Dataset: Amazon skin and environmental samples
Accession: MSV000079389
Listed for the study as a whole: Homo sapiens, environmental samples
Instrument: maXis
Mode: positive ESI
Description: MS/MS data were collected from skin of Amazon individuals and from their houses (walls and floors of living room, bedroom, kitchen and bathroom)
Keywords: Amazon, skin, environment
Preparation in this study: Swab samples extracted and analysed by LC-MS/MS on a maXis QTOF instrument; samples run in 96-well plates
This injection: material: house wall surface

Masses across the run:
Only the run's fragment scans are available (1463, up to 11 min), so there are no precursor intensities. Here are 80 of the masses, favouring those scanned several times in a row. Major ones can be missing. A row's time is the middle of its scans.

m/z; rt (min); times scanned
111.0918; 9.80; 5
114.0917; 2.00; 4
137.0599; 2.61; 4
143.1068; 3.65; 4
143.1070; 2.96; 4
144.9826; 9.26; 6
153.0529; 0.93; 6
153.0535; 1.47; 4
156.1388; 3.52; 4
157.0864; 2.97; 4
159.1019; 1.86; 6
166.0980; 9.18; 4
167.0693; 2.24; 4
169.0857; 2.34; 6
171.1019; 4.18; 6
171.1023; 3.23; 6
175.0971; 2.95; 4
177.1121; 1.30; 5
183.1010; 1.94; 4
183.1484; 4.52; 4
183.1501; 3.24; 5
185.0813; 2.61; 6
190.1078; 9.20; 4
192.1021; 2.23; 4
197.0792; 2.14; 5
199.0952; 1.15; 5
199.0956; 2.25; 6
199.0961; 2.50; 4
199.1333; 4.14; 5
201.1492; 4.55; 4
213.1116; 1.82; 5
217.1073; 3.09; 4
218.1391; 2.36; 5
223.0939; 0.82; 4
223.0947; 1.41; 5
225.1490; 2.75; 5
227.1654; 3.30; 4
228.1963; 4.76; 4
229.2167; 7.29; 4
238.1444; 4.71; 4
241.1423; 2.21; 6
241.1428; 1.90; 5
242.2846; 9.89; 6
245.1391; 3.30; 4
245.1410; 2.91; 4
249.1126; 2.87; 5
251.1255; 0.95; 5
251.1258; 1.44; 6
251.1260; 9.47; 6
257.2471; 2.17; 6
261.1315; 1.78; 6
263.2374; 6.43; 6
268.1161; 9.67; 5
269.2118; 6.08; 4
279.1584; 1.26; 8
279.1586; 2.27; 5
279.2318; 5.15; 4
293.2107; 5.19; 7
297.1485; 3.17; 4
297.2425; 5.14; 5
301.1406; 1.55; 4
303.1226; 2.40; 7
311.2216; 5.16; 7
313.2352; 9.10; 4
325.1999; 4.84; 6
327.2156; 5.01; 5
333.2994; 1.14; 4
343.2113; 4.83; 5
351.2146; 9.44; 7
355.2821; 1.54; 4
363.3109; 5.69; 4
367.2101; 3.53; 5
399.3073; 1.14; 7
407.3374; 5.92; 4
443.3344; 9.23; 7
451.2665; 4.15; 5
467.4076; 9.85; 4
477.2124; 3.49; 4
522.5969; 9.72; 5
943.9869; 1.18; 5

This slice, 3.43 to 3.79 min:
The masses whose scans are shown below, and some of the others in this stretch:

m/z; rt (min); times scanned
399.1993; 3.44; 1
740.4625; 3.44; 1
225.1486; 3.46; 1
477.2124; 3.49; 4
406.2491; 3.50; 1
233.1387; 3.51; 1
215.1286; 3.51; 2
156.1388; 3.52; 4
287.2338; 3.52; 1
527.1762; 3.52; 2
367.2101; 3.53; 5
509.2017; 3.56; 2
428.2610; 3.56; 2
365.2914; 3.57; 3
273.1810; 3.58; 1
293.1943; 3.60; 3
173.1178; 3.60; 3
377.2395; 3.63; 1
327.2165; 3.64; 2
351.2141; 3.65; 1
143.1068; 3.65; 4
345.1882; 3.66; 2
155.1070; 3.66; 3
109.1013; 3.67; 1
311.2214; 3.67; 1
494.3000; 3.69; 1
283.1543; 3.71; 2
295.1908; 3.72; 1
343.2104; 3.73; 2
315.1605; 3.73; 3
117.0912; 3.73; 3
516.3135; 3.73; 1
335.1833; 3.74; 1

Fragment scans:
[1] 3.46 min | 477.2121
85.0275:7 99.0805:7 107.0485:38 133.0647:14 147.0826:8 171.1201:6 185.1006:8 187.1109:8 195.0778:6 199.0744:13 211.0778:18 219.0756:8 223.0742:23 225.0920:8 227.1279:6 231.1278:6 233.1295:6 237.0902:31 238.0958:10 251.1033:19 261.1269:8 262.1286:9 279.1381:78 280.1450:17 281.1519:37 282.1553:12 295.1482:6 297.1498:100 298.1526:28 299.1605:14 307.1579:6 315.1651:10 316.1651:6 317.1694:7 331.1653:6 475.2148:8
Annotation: Likely formula C25H32O9 ([M+H]+, ion C25H33O9+).
Peaks:
- 297.1498 = C19H21O3+
- 295.1482 = C23H19+
- 281.1519 = C19H21O2+
- 280.1450 = C19H20O2+•
- 279.1381 = C19H19O2+
- 261.1269 = C19H17O+
- 237.0902 = C16H13O2+
- 227.1279 = C12H19O4+
- 225.0920 = C15H13O2+
- 223.0742 = C15H11O2+
- 199.0744 = C13H11O2+
- 187.1109 = C13H15O+
- 133.0647 = C9H9O+
- 107.0485 = C7H7O+
- 99.0805 = C6H11O+
- 85.0275 = C4H5O2+

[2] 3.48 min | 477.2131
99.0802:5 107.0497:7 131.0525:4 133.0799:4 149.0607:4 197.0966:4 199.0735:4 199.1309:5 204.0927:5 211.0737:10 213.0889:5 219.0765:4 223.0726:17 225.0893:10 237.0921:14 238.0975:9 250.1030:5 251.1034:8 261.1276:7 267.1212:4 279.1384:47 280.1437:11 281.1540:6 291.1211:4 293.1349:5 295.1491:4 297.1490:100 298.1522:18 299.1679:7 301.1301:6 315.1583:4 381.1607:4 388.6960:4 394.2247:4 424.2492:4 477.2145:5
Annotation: Likely formula C25H32O9 ([M+H]+, ion C25H33O9+).
Peaks:
- 477.2145 = precursor
- 315.1583 = C19H23O4+
- 301.1301 = C14H21O7+
- 297.1490 = C19H21O3+
- 295.1491 = C23H19+
- 291.1211 = C16H19O5+
- 281.1540 = C19H21O2+
- 279.1384 = C19H19O2+
- 267.1212 = C14H19O5+
- 261.1276 = C19H17O+
- 237.0921 = C16H13O2+
- 149.0607 = C9H9O2+
- 107.0497 = C7H7O+
- 99.0802 = C6H11O+

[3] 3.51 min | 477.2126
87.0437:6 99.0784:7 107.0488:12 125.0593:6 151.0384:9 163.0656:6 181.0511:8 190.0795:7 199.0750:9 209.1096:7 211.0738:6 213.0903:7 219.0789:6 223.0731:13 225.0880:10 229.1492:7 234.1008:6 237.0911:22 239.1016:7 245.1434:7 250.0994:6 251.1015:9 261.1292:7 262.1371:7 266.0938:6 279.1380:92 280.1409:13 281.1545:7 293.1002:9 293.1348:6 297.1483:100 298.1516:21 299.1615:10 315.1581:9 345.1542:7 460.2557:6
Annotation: Likely formula C25H32O9 ([M+H]+, ion C25H33O9+).
Peaks:
- 345.1542 = C16H25O8+
- 315.1581 = C19H23O4+
- 297.1483 = C19H21O3+
- 293.1002 = C15H17O6+
- 281.1545 = C19H21O2+
- 279.1380 = C19H19O2+
- 237.0911 = C16H13O2+
- 213.0903 = C14H13O2+
- 199.0750 = C13H11O2+
- 151.0384 = C8H7O3+
- 125.0593 = C7H9O2+
- 107.0488 = C7H7O+
- 87.0437 = C4H7O2+

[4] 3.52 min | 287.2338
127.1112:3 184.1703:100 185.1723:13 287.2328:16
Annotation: Likely carboxymethyl-dimethyl-[3-(octanoylamino)propyl]azanium, CCCCCCCC(=O)NCCC[N+](C)(C)CC(=O)[O-] (C15H30N2O3, [M+H]+).
Candidates for C15H30N2O3 [M+H]+, with the chance of each:
- carboxymethyl-dimethyl-[3-(octanoylamino)propyl]azanium, CCCCCCCC(=O)NCCC[N+](C)(C)CC(=O)[O-] (0.81)
- none of these (0.19)
Peaks:
- 287.2328 = precursor
- 184.1703 = C11H22NO+

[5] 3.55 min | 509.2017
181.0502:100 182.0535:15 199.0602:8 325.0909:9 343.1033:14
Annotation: Likely formula C25H32O11 ([M+H]+, ion C25H33O11+). Likely class: Tannins.
Peaks:
- 343.1033 = C15H19O9+
- 325.0909 = C15H17O8+
- 199.0602 = C9H11O5+
- 181.0502 = C9H9O4+

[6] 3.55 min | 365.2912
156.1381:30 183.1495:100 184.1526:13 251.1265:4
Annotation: Composition C20H37N4O2+; not identified further.
Peaks:
- 183.1495 = C10H19N2O+
- 156.1381 = C9H18NO+

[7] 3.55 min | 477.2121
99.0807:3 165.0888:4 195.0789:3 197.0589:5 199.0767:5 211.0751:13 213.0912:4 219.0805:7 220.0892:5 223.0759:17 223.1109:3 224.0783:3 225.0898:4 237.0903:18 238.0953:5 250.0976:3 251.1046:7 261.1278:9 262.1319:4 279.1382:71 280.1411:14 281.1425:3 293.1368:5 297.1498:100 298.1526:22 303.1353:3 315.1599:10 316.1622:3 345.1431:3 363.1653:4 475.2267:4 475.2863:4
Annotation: Likely formula C25H32O9 ([M+H]+, ion C25H33O9+).
Peaks:
- 315.1599 = C19H23O4+
- 297.1498 = C19H21O3+
- 293.1368 = C16H21O5+
- 279.1382 = C19H19O2+
- 261.1278 = C19H17O+
- 237.0903 = C16H13O2+
- 225.0898 = C15H13O2+
- 223.0759 = C15H11O2+
- 219.0805 = C16H11O+
- 211.0751 = C14H11O2+
- 199.0767 = C13H11O2+
- 197.0589 = C13H9O2+

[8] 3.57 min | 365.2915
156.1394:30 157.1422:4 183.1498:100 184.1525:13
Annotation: Composition C20H37N4O2+; not identified further.
Peaks:
- 183.1498 = C10H19N2O+
- 156.1394 = C9H18NO+

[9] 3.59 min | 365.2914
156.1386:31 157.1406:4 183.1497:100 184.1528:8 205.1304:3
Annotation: Composition C20H37N4O2+; not identified further.
Peaks:
- 183.1497 = C10H19N2O+
- 156.1386 = C9H18NO+

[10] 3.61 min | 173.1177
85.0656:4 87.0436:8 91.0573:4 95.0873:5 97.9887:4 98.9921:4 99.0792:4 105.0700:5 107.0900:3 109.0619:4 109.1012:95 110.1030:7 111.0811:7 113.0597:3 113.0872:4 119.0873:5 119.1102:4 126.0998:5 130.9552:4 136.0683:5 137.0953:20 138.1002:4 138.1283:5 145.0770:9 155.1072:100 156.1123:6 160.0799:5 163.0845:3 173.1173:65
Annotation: Likely formula C9H16O3 ([M+H]+, ion C9H17O3+).
Peaks:
- 173.1173 = precursor
- 155.1072 = C9H15O2+ loss of H2O
- 137.0953 = C9H13O+ loss of 2 H2O
- 111.0811 = C7H11O+ loss of C2H6O2
- 109.1012 = C8H13+ loss of CH2O2 + H2O
- 105.0700 = C8H9+
- 87.0436 = C4H7O2+ loss of C5H10O

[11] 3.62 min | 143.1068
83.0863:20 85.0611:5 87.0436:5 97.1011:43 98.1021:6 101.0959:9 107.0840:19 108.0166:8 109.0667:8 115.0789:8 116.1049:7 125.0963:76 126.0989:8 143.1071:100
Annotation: Likely formula C8H14O2 ([M+H]+, ion C8H15O2+).
Candidates for C8H14O2 [M+H]+, with the chance of each:
- CCCC1CCCC(=O)O1 (0.21)
- gamma-Octanolactone, CCCCC1CCC(=O)O1 (0.12)
- none of these (0.67)
Peaks:
- 143.1071 = precursor
- 125.0963 = C8H13O+ loss of H2O
- 101.0959 = C6H13O+ loss of C2H2O
- 97.1011 = C7H13+ loss of CH2O2
- 87.0436 = C4H7O2+ loss of C4H8
- 83.0863 = C6H11+ loss of C2H4O2

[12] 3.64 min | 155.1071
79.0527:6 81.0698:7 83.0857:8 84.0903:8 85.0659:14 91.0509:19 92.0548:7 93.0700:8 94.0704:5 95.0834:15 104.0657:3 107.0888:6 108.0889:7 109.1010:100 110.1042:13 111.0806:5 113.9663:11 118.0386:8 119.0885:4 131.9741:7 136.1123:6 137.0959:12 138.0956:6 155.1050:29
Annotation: Composition C9H15O2+; not identified further.
Peaks:
- 155.1050 = precursor
- 137.0959 = C9H13O+ loss of H2O
- 111.0806 = C7H11O+ loss of C2H4O
- 109.1010 = C8H13+ loss of CH2O2
- 93.0700 = C7H9+ loss of C2H6O2
- 83.0857 = C6H11+ loss of C3H4O2
- 81.0698 = C6H9+ loss of C3H6O2

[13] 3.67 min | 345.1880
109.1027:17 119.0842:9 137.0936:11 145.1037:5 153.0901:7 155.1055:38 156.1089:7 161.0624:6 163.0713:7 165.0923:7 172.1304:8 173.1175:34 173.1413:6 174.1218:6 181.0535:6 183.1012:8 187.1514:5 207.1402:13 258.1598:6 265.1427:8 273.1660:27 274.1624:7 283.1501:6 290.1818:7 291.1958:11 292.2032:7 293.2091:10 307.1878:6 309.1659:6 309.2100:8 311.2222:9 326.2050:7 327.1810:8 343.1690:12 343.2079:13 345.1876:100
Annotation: Precursor loses HCl to 309.2100, 2 H2O to 309.1659. No formula scored well. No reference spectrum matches.

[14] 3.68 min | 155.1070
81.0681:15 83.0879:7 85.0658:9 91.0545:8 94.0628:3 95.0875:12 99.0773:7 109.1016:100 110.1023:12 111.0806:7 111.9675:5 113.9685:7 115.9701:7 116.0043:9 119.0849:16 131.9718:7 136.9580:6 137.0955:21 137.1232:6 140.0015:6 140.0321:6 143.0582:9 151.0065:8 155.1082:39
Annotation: Composition C9H15O2+; not identified further.
Candidates for C9H14O2 [M+H]+, with the chance of each:
- (2-Hydroxymethyl-cyclohexyl)-acetic acid lactone, O=C1CC2CCCCC2CO1 (0.07)
- Boschnialactone, CC1CCC2CC(=O)OCC12 (0.05)
- 7-methyl-octahydrocyclopenta[c]pyran-1-one, CC1CCC2CCOC(=O)C12 (0.03)
- none of these (0.85)
Peaks:
- 155.1082 = precursor
- 137.0955 = C9H13O+ loss of H2O
- 119.0849 = C9H11+ loss of 2 H2O
- 111.0806 = C7H11O+ loss of C2H4O
- 109.1016 = C8H13+ loss of CH2O2
- 91.0545 = C7H7+
- 85.0658 = C5H9O+ loss of C4H6O

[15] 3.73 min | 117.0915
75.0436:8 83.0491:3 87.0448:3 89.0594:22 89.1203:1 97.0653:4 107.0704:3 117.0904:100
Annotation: Likely formula C6H12O2 ([M+H]+, ion C6H13O2+).
Candidates for C6H12O2 [M+H]+, with the chance of each:
- hexanoate, CCCCCC(=O)O (0.37)
- 4-Methylvaleric acid, CC(C)CCC(=O)O (0.07)
- 2-Methylvaleric Acid, CCCC(C)C(=O)O (0.04)
- 2,2-dimethylbutyric acid, CCC(C)(C)C(=O)O (0.03)
- 2-ethylbutyric acid, CCC(CC)C(=O)O (0.03)
- none of these (0.46)
Peaks:
- 117.0904 = precursor
- 89.0594 = C4H9O2+ loss of C2H4
- 87.0448 = C4H7O2+ loss of C2H6
- 83.0491 = C5H7O+
- 75.0436 = C3H7O2+ loss of C3H6

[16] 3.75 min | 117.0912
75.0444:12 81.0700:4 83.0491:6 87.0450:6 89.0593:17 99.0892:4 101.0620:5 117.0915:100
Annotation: Likely formula C6H12O2 ([M+H]+, ion C6H13O2+). Likely class: Fatty Acyls.
Candidates for C6H12O2 [M+H]+, with the chance of each:
- hexanoate, CCCCCC(=O)O (0.37)
- 4-Methylvaleric acid, CC(C)CCC(=O)O (0.07)
- 2-Methylvaleric Acid, CCCC(C)C(=O)O (0.04)
- 2,2-dimethylbutyric acid, CCC(C)(C)C(=O)O (0.03)
- 2-ethylbutyric acid, CCC(CC)C(=O)O (0.03)
- none of these (0.46)
Peaks:
- 117.0915 = precursor
- 89.0593 = C4H9O2+ loss of C2H4
- 87.0450 = C4H7O2+ loss of C2H6
- 83.0491 = C5H7O+
- 81.0700 = C6H9+ loss of 2 H2O
- 75.0444 = C3H7O2+ loss of C3H6

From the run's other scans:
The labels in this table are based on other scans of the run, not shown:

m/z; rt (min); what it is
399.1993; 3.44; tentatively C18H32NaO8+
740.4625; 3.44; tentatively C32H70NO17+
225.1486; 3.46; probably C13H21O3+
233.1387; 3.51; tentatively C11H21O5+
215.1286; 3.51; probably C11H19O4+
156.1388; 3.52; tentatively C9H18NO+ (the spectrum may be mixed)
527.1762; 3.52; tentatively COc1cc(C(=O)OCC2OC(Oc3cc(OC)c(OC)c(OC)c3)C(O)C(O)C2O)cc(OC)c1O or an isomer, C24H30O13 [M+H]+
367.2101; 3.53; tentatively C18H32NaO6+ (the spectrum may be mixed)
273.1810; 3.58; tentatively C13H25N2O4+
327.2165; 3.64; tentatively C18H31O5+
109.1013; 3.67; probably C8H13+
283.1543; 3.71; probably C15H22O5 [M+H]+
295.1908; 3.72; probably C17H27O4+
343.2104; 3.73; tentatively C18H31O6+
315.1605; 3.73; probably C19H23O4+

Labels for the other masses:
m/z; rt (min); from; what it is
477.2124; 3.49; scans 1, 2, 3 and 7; probably C25H32O9 [M+H]+
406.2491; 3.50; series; probably an ethoxylated polymer, one of a series with steps of C2H4O
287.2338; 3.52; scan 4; likely carboxymethyl-dimethyl-[3-(octanoylamino)propyl]azanium, C15H30N2O3 [M+H]+, usually a lab contaminant
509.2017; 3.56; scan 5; probably C25H32O11 [M+H]+
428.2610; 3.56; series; probably an ethoxylated polymer, one of a series with steps of C2H4O
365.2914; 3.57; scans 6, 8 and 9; C20H37N4O2+
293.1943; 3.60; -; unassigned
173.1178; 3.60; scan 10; probably C9H16O3 [M+H]+
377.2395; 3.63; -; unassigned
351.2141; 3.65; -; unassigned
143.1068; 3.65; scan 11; probably C8H14O2 [M+H]+
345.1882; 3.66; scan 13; unassigned
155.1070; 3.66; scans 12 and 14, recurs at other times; C9H15O2+ (perhaps background, or a peak's tail)
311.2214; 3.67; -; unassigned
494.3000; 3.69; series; probably an ethoxylated polymer, one of a series with steps of C2H4O
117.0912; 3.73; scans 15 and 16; probably C6H12O2 [M+H]+
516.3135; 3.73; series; probably an ethoxylated polymer, one of a series with steps of C2H4O
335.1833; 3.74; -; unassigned